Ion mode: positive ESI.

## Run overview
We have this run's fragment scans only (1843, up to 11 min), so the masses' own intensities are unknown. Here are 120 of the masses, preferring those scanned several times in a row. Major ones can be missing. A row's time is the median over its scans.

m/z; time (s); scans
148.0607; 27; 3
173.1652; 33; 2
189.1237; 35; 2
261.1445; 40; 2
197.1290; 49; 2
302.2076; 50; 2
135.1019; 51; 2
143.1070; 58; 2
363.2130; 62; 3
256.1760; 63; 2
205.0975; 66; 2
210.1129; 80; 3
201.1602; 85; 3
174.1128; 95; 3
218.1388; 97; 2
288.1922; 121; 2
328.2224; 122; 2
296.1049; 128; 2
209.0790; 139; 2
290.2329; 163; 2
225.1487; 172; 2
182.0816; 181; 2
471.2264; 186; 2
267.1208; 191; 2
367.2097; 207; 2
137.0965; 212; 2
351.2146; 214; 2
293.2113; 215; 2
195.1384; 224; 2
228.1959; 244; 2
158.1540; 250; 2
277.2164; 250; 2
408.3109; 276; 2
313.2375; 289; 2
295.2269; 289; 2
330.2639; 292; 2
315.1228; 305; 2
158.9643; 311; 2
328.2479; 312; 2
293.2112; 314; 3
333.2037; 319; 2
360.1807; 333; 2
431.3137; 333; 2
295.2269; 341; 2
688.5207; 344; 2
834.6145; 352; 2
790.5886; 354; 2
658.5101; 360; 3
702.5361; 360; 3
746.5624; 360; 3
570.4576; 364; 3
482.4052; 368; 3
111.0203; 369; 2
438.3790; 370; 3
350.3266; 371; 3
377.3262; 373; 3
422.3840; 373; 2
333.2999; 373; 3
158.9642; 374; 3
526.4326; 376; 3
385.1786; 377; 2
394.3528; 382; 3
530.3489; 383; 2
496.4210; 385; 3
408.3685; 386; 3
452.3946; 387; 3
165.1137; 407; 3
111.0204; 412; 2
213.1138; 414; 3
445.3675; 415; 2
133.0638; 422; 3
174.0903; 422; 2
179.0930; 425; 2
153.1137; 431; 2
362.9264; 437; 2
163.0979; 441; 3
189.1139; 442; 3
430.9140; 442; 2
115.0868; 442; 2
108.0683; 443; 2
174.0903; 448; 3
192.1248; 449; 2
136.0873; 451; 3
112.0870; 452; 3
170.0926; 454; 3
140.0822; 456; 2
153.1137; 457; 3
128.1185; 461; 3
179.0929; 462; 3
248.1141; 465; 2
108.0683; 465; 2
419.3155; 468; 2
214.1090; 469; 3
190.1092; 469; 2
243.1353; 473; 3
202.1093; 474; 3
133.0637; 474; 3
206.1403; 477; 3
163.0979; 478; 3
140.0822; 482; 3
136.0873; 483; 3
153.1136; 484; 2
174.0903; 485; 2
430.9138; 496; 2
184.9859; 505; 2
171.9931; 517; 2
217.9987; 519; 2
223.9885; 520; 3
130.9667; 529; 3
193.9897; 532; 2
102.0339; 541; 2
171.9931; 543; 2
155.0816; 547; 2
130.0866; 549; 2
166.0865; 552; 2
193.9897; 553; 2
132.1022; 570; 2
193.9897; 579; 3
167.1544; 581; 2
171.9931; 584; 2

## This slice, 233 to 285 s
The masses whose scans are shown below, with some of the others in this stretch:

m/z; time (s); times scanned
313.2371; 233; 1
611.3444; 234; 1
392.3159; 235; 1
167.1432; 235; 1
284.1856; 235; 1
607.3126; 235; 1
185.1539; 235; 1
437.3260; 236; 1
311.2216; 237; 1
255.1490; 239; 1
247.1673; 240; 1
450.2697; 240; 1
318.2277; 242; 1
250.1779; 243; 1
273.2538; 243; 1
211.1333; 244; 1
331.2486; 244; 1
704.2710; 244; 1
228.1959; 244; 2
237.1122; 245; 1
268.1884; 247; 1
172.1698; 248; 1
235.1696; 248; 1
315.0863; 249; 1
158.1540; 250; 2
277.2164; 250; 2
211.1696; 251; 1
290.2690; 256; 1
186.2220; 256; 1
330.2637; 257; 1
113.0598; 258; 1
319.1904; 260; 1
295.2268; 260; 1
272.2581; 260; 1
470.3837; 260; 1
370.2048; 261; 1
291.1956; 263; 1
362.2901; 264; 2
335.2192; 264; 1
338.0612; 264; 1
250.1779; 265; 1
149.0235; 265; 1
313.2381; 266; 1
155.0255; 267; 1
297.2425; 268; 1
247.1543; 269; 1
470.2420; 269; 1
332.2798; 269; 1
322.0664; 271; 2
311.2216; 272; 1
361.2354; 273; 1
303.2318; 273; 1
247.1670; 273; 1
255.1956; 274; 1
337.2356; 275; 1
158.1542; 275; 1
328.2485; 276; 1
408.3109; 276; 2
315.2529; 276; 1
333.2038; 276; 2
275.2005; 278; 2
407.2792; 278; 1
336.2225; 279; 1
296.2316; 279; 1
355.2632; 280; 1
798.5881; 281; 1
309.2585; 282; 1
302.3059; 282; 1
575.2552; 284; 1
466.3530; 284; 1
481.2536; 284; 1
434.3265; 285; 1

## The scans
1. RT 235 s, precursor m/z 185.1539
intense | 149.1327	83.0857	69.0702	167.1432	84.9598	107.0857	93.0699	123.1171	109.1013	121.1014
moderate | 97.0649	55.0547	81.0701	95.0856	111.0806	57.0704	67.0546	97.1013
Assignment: Composition C11H21O2+; not identified further.
Annotated peaks: 55.0547 C4H7+; 57.0704 C4H9+; 67.0546 C5H7+; 69.0702 C5H9+; 81.0701 C6H9+; 83.0857 C6H11+; 93.0699 C7H9+; 95.0856 C7H11+ loss of C4H10O2; 97.0649 C6H9O+ loss of C5H12O; 97.1013 C7H13+ loss of C4H8O2; 107.0857 C8H11+; 109.1013 C8H13+ loss of C3H8O2; 111.0806 C7H11O+ loss of C4H10O; 121.1014 C9H13+; 123.1171 C9H15+ loss of C2H6O2; 149.1327 C11H17+ loss of 2 H2O; 167.1432 C11H19O+ loss of H2O

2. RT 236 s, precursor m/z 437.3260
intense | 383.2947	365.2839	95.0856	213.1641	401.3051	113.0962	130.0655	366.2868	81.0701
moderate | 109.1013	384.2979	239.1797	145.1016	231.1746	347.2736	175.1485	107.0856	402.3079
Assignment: C26H45O5+; most likely C26H44O5 as [M+H]+. No structure assigned. Class: Steroids and steroid derivatives.
Annotated peaks: 81.0701 C6H9+; 95.0856 C7H11+; 107.0856 C8H11+; 109.1013 C8H13+; 113.0962 C7H13O+; 145.1016 C11H13+; 175.1485 C13H19+; 213.1641 C16H21+; 231.1746 C16H23O+; 239.1797 C18H23+; 347.2736 C26H35+; 365.2839 C26H37O+; 383.2947 C26H39O2+ loss of 3 H2O; 401.3051 C26H41O3+ loss of 2 H2O

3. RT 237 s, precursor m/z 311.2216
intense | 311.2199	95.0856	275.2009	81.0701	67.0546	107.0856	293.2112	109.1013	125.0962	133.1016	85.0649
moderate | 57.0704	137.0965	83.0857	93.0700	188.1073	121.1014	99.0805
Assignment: Precursor loses H2O to 293.2112, 2 H2O to 275.2009. By mass alone: 137.0965 C9H13O+, 133.1016 C10H13+, 125.0962 C8H13O+, 121.1014 C9H13+, 109.1013 C8H13+, 107.0856 C8H11+, 99.0805 C6H11O+, 95.0856 C7H11+, 93.0700 C7H9+, 85.0649 C5H9O+, 83.0857 C6H11+, 81.0701 C6H9+, 67.0546 C5H7+, 57.0704 C4H9+.

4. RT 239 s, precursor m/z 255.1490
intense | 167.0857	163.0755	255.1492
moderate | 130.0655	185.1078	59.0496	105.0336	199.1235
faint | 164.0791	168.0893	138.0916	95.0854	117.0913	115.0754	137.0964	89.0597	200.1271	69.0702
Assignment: By mass alone: 138.0916 C8H12NO+, 130.0655 C9H8N+, 59.0496 C3H7O+.

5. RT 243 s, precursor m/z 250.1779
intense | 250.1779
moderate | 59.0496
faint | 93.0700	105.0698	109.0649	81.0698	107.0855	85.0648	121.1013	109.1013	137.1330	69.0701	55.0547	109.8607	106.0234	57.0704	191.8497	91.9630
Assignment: Composition C13H25NNaO2+; not identified further. Another ion of the same compound would help confirm this.
Annotated peaks: 55.0547 C4H7+; 57.0704 C4H9+; 59.0496 C3H7O+; 69.0701 C5H9+; 81.0698 C6H9+; 85.0648 C5H9O+; 93.0700 C7H9+; 105.0698 C8H9+; 107.0855 C8H11+; 109.0649 C7H9O+; 109.1013 C8H13+; 121.1013 C9H13+; 137.1330 C10H17+; 250.1779 C13H25NNaO2+ (precursor)

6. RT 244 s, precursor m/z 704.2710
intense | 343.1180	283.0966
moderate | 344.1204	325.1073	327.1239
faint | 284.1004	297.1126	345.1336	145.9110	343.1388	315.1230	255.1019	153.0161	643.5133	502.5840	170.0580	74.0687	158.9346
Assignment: Formula candidates: C38H42NO12+ 0.59. Top candidate: [M+H]+ of C38H41NO12. Assuming C38H42NO12+: fragments: 345.1336 C19H21O6+, 343.1388 C16H23O8+, 343.1180 C19H19O6+, 327.1239 C19H19O5+, 325.1073 C19H17O5+, 315.1230 C18H19O5+, 297.1126 C18H17O4+, 283.0966 C17H15O4+, 255.1019 C16H15O3+.

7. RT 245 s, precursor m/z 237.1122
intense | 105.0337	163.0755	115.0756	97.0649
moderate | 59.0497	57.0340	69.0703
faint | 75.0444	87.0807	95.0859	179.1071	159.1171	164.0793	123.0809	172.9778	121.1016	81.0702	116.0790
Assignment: C13H17O4+; most likely C13H16O4 as [M+H]+. No structure assigned. Class: Benzene and substituted derivatives.
Annotated peaks: 57.0340 C3H5O+; 59.0497 C3H7O+; 69.0703 C5H9+; 75.0444 C3H7O2+; 81.0702 C6H9+; 87.0807 C5H11O+; 95.0859 C7H11+; 97.0649 C6H9O+; 105.0337 C7H5O+; 115.0756 C6H11O2+; 121.1016 C9H13+; 123.0809 C8H11O+; 159.1171 C12H15+ loss of CH2O4; 163.0755 C10H11O2+ loss of C3H6O2; 179.1071 C11H15O2+ loss of C2H2O2

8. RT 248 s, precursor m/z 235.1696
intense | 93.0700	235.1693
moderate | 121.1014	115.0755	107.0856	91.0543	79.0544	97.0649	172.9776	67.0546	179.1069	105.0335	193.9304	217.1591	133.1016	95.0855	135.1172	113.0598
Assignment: Composition C15H23O2+; not identified further.
Annotated peaks: 67.0546 C5H7+; 79.0544 C6H7+; 91.0543 C7H7+; 93.0700 C7H9+; 95.0855 C7H11+; 97.0649 C6H9O+; 105.0335 C7H5O+; 107.0856 C8H11+; 113.0598 C6H9O2+; 115.0755 C6H11O2+; 121.1014 C9H13+; 133.1016 C10H13+; 135.1172 C10H15+; 179.1069 C11H15O2+ loss of C4H8; 217.1591 C15H21O+ loss of H2O; 235.1693 C15H23O2+ (precursor)

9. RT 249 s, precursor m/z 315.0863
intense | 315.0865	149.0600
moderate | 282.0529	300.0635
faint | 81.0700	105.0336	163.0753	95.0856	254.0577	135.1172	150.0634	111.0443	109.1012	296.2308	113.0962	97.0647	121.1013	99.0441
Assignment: C17H15O6+; most likely C17H14O6 as [M+H]+. No structure assigned.
Annotated peaks: 81.0700 C6H9+; 97.0647 C6H9O+; 99.0441 C5H7O2+; 105.0336 C7H5O+; 111.0443 C6H7O2+; 149.0600 C9H9O2+; 163.0753 C10H11O2+; 254.0577 C15H10O4+•; 282.0529 C16H10O5+•; 300.0635 C16H12O6+•; 315.0865 C17H15O6+ (precursor)

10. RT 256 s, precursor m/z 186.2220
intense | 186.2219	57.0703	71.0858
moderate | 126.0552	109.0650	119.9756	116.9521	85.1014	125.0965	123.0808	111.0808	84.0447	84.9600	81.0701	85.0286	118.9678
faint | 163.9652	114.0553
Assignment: Composition C12H28N+; not identified further.

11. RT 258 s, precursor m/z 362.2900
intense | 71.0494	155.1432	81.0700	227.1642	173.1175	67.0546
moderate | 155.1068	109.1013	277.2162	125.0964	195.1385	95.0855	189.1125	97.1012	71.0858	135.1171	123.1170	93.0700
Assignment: C19H40NO5+; most likely C19H36O5 as [M+NH4]+. No structure assigned. Class: Fatty Acyls.
Annotated peaks: 67.0546 C5H7+; 71.0494 C4H7O+; 71.0858 C5H11+; 81.0700 C6H9+; 93.0700 C7H9+; 95.0855 C7H11+; 97.1012 C7H13+; 109.1013 C8H13+; 123.1170 C9H15+; 125.0964 C8H13O+; 135.1171 C10H15+; 155.1068 C9H15O2+; 155.1432 C10H19O+; 173.1175 C9H17O3+; 189.1125 C9H17O4+; 195.1385 C12H19O2+; 277.2162 C18H29O2+

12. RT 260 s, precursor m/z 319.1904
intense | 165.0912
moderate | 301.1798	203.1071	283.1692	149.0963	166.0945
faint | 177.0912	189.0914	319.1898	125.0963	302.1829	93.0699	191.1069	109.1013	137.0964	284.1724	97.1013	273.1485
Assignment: Composition C19H27O4+; not identified further.
Annotated peaks: 93.0699 C7H9+; 97.1013 C7H13+; 109.1013 C8H13+; 125.0963 C8H13O+; 137.0964 C9H13O+; 149.0963 C10H13O+; 165.0912 C10H13O2+; 177.0912 C11H13O2+; 189.0914 C12H13O2+; 191.1069 C12H15O2+; 203.1071 C13H15O2+; 273.1485 C17H21O3+ loss of C2H6O; 283.1692 C19H23O2+ loss of 2 H2O; 301.1798 C19H25O3+ loss of H2O; 319.1898 C19H27O4+ (precursor)

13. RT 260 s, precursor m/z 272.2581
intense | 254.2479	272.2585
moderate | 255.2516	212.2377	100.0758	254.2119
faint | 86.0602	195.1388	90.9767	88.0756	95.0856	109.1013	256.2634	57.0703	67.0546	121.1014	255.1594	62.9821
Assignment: C16H34NO2+; most likely C16H33NO2 as [M+H]+. No structure assigned.
Structure candidates for C16H33NO2 [M+H]+, most likely first: CCCCCCCCCCCCN1CCOC(O)C1 (in silico), p=11%; not listed, p=89%
Annotated peaks: 57.0703 C4H9+; 86.0602 C4H8NO+; 88.0756 C4H10NO+; 95.0856 C7H11+; 100.0758 C5H10NO+; 109.1013 C8H13+; 212.2377 C14H30N+ loss of C2H4O2; 254.2479 C16H32NO+ loss of H2O; 272.2585 C16H34NO2+ (precursor)

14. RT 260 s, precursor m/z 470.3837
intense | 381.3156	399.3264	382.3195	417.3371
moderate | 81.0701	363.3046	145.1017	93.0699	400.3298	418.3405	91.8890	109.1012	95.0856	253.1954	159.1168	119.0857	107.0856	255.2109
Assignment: C27H52NO5+; most likely C27H48O5 as [M+NH4]+. No structure assigned. Class: Steroids and steroid derivatives.
Structure candidates for C27H48O5 [M+NH4]+, most likely first: 5beta-Bufol, CC(CCCC(C)(O)CO)C1CCC2C3C(O)CC4CC(O)CCC4(C)C3CC(O)C12C, p=14%; 5b-Cholestane-3a,7a,12a,24,25-pentol, CC(CCC(O)C(C)(C)O)C1CCC2C3C(O)CC4CC(O)CCC4(C)C3CC(O)C12C, p=8%; 5b-Cholestane-3a,7a,12a,23R,25-pentol, CC(CC(O)CC(C)(C)O)C1CCC2C3C(O)CC4CC(O)CCC4(C)C3CC(O)C12C, p=5%; 5beta-cholestane-3alpha,7alpha,12alpha,24,26-pentol, CC(CO)C(O)CCC(C)C1CCC2C3C(O)CC4CC(O)CCC4(C)C3CC(O)C12C, p=4%; not listed, p=69%
Annotated peaks: 81.0701 C6H9+; 93.0699 C7H9+; 95.0856 C7H11+; 107.0856 C8H11+; 109.1012 C8H13+; 119.0857 C9H11+; 145.1017 C11H13+; 159.1168 C12H15+; 253.1954 C19H25+; 255.2109 C19H27+; 381.3156 C27H41O+; 399.3264 C27H43O2+; 417.3371 C27H45O3+ loss of 2 H2O + NH3

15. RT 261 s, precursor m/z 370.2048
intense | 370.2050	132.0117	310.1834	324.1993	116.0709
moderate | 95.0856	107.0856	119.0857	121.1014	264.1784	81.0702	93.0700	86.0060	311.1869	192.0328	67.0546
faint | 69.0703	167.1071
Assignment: C19H32NO4S+; most likely C19H31NO4S as [M+H]+. No structure assigned. Class: Carboxylic acids and derivatives.
Annotated peaks: 67.0546 C5H7+; 69.0703 C5H9+; 81.0702 C6H9+; 86.0060 C3H4NS+; 93.0700 C7H9+; 95.0856 C7H11+; 107.0856 C8H11+; 116.0709 C5H10NO2+; 119.0857 C9H11+; 121.1014 C9H13+; 132.0117 C4H6NO2S+; 167.1071 C10H15O2+; 192.0328 C6H10NO4S+; 264.1784 C16H26NS+; 310.1834 C17H28NO2S+ loss of C2H4O2; 324.1993 C18H30NO2S+ loss of CH2O2; 370.2050 C19H32NO4S+ (precursor)

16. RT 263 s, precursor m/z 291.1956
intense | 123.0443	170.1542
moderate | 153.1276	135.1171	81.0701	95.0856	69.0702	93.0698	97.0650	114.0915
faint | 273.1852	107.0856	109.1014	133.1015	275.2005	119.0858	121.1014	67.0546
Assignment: Composition C18H27O3+; not identified further.
Annotated peaks: 67.0546 C5H7+; 69.0702 C5H9+; 81.0701 C6H9+; 93.0698 C7H9+; 95.0856 C7H11+; 97.0650 C6H9O+; 107.0856 C8H11+; 109.1014 C8H13+; 119.0858 C9H11+; 121.1014 C9H13+; 123.0443 C7H7O2+; 133.1015 C10H13+; 135.1171 C10H15+; 153.1276 C10H17O+; 273.1852 C18H25O2+ loss of H2O

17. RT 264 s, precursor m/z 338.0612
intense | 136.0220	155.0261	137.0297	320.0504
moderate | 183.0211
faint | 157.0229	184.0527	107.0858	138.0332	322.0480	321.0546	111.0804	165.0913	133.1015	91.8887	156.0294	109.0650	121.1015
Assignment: C16H17ClNO3S+; most likely C16H16ClNO3S as [M+H]+. No structure assigned. Class: Carboxylic acids and derivatives.
Structure candidates for C16H16ClNO3S [M+H]+, most likely first: COC(=O)C(c1ccccc1Cl)N1Cc2ccsc2C(O)C1 (in silico), p=14%; not listed, p=86%
Annotated peaks: 107.0858 C8H11+; 109.0650 C7H9O+; 111.0804 C7H11O+; 121.1015 C9H13+; 133.1015 C10H13+; 136.0220 C7H6NS+; 137.0297 C7H7NS+•; 155.0261 C8H8ClO+; 165.0913 C10H13O2+; 183.0211 C9H8ClO2+; 184.0527 C9H11ClNO+; 320.0504 C16H15ClNO2S+ loss of H2O

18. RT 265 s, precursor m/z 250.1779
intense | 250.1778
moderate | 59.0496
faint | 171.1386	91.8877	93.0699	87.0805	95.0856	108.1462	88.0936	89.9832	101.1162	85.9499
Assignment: Composition C13H25NNaO2+; not identified further. Another ion of the same compound would help confirm this.
Annotated peaks: 59.0496 C3H7O+; 87.0805 C5H11O+; 93.0699 C7H9+; 95.0856 C7H11+; 171.1386 C10H19O2+ loss of C3H6NNa; 250.1778 C13H25NNaO2+ (precursor)

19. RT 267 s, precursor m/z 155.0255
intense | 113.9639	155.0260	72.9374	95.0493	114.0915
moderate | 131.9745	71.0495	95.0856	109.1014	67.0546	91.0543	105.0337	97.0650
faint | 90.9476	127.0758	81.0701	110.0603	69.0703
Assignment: Best ion formula, uncertain: C8H8ClO+. This spectrum alone may not be enough to confirm it. Some main peaks are unassigned, so the spectrum may be mixed.

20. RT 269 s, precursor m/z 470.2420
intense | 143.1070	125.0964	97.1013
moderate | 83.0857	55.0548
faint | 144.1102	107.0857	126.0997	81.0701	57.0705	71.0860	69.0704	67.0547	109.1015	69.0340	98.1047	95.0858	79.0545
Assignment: C20H40NO9S+; most likely C20H36O9S as [M+NH4]+. No structure assigned.
Annotated peaks: 55.0548 C4H7+; 57.0705 C4H9+; 67.0547 C5H7+; 69.0340 C4H5O+; 69.0704 C5H9+; 71.0860 C5H11+; 81.0701 C6H9+; 83.0857 C6H11+; 97.1013 C7H13+; 107.0857 C8H11+; 109.1015 C8H13+; 125.0964 C8H13O+; 143.1070 C8H15O2+

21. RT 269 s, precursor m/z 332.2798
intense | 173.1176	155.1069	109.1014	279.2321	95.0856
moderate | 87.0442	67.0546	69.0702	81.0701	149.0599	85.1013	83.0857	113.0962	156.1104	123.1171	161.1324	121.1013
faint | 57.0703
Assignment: C18H38NO4+; most likely C18H34O4 as [M+NH4]+. No structure assigned.
Annotated peaks: 57.0703 C4H9+; 67.0546 C5H7+; 69.0702 C5H9+; 81.0701 C6H9+; 83.0857 C6H11+; 85.1013 C6H13+; 87.0442 C4H7O2+; 95.0856 C7H11+; 109.1014 C8H13+; 113.0962 C7H13O+; 121.1013 C9H13+; 123.1171 C9H15+; 155.1069 C9H15O2+; 161.1324 C12H17+; 173.1176 C9H17O3+; 279.2321 C18H31O2+ loss of 2 H2O + NH3

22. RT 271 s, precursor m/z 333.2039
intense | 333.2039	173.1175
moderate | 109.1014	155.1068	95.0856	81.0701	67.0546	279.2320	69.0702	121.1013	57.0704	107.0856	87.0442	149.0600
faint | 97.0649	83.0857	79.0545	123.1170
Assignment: Composition C18H30NaO4+; not identified further. Another ion of the same compound would help confirm this.
Annotated peaks: 57.0704 C4H9+; 67.0546 C5H7+; 69.0702 C5H9+; 79.0545 C6H7+; 81.0701 C6H9+; 83.0857 C6H11+; 87.0442 C4H7O2+; 95.0856 C7H11+; 97.0649 C6H9O+; 107.0856 C8H11+; 109.1014 C8H13+; 121.1013 C9H13+; 123.1170 C9H15+; 149.0600 C9H9O2+; 155.1068 C9H15O2+; 173.1175 C9H17O3+; 333.2039 C18H30NaO4+ (precursor)

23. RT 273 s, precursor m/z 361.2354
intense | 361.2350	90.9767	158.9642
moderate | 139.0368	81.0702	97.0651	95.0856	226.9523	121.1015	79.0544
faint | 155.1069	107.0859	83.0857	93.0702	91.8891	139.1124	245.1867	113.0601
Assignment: Best ion formula, uncertain: C20H34NaO4+. This scan alone may not settle the call.

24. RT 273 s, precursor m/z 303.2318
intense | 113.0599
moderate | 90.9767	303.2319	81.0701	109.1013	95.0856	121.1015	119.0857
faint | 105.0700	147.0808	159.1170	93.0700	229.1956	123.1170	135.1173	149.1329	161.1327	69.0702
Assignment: Composition C20H31O2+; not identified further.
Annotated peaks: 69.0702 C5H9+; 81.0701 C6H9+; 93.0700 C7H9+; 95.0856 C7H11+; 105.0700 C8H9+; 109.1013 C8H13+; 113.0599 C6H9O2+; 119.0857 C9H11+; 121.1015 C9H13+; 123.1170 C9H15+; 135.1173 C10H15+; 147.0808 C10H11O+; 149.1329 C11H17+; 159.1170 C12H15+; 161.1327 C12H17+; 229.1956 C17H25+ loss of C3H6O2; 303.2319 C20H31O2+ (precursor)

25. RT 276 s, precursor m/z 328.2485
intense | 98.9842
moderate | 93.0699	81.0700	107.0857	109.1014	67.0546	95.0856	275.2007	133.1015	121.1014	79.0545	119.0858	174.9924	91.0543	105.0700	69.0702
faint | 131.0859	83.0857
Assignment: C18H34NO4+; most likely C18H30O4 as [M+NH4]+. No structure assigned.
Annotated peaks: 67.0546 C5H7+; 69.0702 C5H9+; 79.0545 C6H7+; 81.0700 C6H9+; 83.0857 C6H11+; 91.0543 C7H7+; 93.0699 C7H9+; 95.0856 C7H11+; 105.0700 C8H9+; 107.0857 C8H11+; 109.1014 C8H13+; 119.0858 C9H11+; 121.1014 C9H13+; 131.0859 C10H11+; 133.1015 C10H13+; 275.2007 C18H27O2+ loss of 2 H2O + NH3

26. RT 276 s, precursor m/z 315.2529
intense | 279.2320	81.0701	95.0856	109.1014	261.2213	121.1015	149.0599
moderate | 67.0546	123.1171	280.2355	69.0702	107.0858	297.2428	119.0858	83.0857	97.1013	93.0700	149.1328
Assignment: C18H35O4+; most likely C18H34O4 as [M+H]+. No structure assigned.
Structure candidates for C18H34O4 [M+H]+, most likely first: 18-hydroxy-(9,10)-epoxy-octadecanoate, O=C(O)CCCCCCCC1OC1CCCCCCCCO, p=10%; not listed, p=90%
Annotated peaks: 67.0546 C5H7+; 69.0702 C5H9+; 81.0701 C6H9+; 83.0857 C6H11+; 93.0700 C7H9+; 95.0856 C7H11+; 97.1013 C7H13+; 107.0858 C8H11+; 109.1014 C8H13+; 119.0858 C9H11+; 121.1015 C9H13+; 123.1171 C9H15+; 149.1328 C11H17+; 261.2213 C18H29O+ loss of 3 H2O; 279.2320 C18H31O2+ loss of 2 H2O; 297.2428 C18H33O3+ loss of H2O

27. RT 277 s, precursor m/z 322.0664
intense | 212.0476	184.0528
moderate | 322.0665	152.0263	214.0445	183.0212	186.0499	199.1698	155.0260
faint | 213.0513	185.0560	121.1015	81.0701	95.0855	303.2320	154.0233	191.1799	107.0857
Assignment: Tentative: Clopidogrel (C16H16ClNO2S, [M+H]+), COC(=O)C(c1ccccc1Cl)N1CCc2sccc2C1, or a close isomer. Belongs to Organic acids and derivatives > Carboxylic acids and derivatives.
Annotated peaks: 152.0263 C8H7ClN+; 155.0260 C8H8ClO+; 183.0212 C9H8ClO2+; 184.0528 C9H11ClNO+; 186.0499 C12H10S+•; 212.0476 C10H11ClNO2+; 214.0445 C10H13ClNS+; 322.0665 C16H17ClNO2S+ (precursor)

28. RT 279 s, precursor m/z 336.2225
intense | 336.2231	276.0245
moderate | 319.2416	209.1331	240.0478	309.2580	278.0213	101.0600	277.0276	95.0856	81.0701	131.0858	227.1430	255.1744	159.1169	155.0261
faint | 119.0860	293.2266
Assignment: By mass alone: 131.0858 C10H11+, 119.0860 C9H11+, 101.0600 C5H9O2+, 95.0856 C7H11+, 81.0701 C6H9+.

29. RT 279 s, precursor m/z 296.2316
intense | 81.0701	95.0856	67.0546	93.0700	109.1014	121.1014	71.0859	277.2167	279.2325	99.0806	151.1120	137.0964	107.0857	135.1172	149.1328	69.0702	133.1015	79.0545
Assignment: By mass alone: 151.1120 C10H15O+, 137.0964 C9H13O+, 133.1015 C10H13+, 121.1014 C9H13+, 109.1014 C8H13+, 107.0857 C8H11+, 99.0806 C6H11O+, 95.0856 C7H11+, 93.0700 C7H9+, 81.0701 C6H9+, 79.0545 C6H7+, 71.0859 C5H11+, 69.0702 C5H9+, 67.0546 C5H7+.

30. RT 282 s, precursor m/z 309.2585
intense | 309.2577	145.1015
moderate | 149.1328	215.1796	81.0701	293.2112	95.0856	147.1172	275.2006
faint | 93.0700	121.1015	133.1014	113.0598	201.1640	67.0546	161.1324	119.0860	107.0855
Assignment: Composition C23H33+; not identified further. Possibly formed in the source.
Annotated peaks: 67.0546 C5H7+; 81.0701 C6H9+; 93.0700 C7H9+; 95.0856 C7H11+; 107.0855 C8H11+; 119.0860 C9H11+; 121.1015 C9H13+; 133.1014 C10H13+; 145.1015 C11H13+; 147.1172 C11H15+; 149.1328 C11H17+; 161.1324 C12H17+; 201.1640 C15H21+; 215.1796 C16H23+ loss of C7H10; 309.2577 C23H33+ (precursor)

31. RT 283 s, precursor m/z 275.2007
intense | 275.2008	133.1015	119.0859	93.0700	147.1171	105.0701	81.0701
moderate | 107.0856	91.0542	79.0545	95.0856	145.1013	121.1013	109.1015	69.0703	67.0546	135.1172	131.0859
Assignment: Elutes with scan 25, and the two masses fit one molecule, C18H30O4, as [M+NH4]+ there and [M+H-2H2O]+ here. The ion is then C18H27O2+.
Annotated peaks: 67.0546 C5H7+; 69.0703 C5H9+; 79.0545 C6H7+; 81.0701 C6H9+; 91.0542 C7H7+; 93.0700 C7H9+; 95.0856 C7H11+; 105.0701 C8H9+; 107.0856 C8H11+; 109.1015 C8H13+; 119.0859 C9H11+; 121.1013 C9H13+; 131.0859 C10H11+; 133.1015 C10H13+; 135.1172 C10H15+; 145.1013 C11H13+; 147.1171 C11H15+; 275.2008 C18H27O2+ (precursor)

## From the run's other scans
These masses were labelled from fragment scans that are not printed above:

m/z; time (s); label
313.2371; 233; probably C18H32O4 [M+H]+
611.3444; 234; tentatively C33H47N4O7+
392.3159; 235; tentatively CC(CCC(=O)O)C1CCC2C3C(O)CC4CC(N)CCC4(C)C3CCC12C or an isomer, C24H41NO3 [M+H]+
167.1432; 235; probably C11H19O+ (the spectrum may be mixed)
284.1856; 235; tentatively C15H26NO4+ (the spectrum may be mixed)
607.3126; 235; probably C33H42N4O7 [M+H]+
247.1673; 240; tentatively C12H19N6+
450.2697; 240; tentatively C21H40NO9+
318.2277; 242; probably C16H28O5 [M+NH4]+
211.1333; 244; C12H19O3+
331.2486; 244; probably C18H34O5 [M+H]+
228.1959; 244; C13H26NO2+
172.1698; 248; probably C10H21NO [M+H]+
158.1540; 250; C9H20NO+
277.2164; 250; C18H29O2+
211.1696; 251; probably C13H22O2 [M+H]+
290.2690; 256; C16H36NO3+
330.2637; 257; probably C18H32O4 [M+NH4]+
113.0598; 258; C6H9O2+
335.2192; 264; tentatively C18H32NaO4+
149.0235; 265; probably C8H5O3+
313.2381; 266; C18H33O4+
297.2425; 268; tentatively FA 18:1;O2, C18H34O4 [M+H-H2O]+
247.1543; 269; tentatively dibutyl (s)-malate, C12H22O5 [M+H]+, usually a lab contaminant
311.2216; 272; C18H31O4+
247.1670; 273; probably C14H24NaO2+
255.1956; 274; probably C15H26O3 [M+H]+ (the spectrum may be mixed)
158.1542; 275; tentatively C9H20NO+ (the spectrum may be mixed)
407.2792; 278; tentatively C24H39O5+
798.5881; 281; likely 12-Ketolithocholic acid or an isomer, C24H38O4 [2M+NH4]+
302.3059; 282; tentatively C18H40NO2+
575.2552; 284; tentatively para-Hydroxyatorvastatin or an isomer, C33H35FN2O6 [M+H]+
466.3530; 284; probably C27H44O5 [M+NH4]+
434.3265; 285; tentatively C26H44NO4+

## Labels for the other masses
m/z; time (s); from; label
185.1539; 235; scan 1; C11H21O2+
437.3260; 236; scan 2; probably C26H44O5 [M+H]+
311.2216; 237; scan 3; unknown
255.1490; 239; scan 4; unknown
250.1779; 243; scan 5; probably C13H25NNaO2+
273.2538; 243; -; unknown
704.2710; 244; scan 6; unknown
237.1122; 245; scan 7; probably C13H16O4 [M+H]+
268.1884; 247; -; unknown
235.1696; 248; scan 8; C15H23O2+
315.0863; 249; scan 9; probably C17H14O6 [M+H]+
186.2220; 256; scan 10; probably C12H28N+
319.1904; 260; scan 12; C19H27O4+
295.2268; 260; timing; probably [M+H-H2O]+ of the molecule that gives 330.2637 (C18H32O4)
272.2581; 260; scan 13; probably C16H33NO2 [M+H]+
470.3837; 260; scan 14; probably C27H48O5 [M+NH4]+
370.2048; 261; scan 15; probably C19H31NO4S [M+H]+
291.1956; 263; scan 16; C18H27O3+
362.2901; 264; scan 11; probably C19H36O5 [M+NH4]+
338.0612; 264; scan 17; probably C16H16ClNO3S [M+H]+
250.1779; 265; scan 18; probably C13H25NNaO2+
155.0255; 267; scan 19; tentatively C8H8ClO+ (the spectrum may be mixed)
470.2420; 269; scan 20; probably C20H36O9S [M+NH4]+
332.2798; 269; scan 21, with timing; probably [M+NH4]+ of the molecule that gives 297.2425 (tentatively FA 18:1;O2)
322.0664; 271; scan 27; tentatively Clopidogrel or an isomer, C16H16ClNO2S [M+H]+
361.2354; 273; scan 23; tentatively C20H34NaO4+
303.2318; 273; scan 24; C20H31O2+
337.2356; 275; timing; probably [M+Na]+ of the molecule that gives 315.2529 (C18H34O4)
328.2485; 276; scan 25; probably C18H30O4 [M+NH4]+
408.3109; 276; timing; probably [M+NH4]+ of the molecule that gives 798.5881 (likely 12-Ketolithocholic acid or an isomer)
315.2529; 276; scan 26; probably C18H34O4 [M+H]+
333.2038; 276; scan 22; probably C18H30NaO4+
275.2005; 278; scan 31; C18H27O2+
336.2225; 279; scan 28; unknown
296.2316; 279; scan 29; unknown
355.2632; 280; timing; probably [M+H-2H2O]+ of the molecule that gives 798.5881 (likely 12-Ketolithocholic acid or an isomer)
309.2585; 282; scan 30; probably C23H33+
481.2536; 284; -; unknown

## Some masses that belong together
- At 257 s, 2 masses probably come from one molecule, C18H32O4: 330.2637 [M+NH4]+ and 295.2268 [M+H-H2O]+.
- At 268 s, 2 masses probably come from one molecule, tentatively FA 18:1;O2 (C18H34O4): 297.2425 [M+H-H2O]+ and 332.2798 [M+NH4]+.
- At 276 s, 2 masses probably come from one molecule, C18H34O4: 315.2529 [M+H]+ and 337.2356 [M+Na]+.
- At 281 s, 3 masses probably come from one molecule, likely 12-Ketolithocholic acid or an isomer (C24H38O4): 798.5881 [2M+NH4]+, 408.3109 [M+NH4]+ and 355.2632 [M+H-2H2O]+.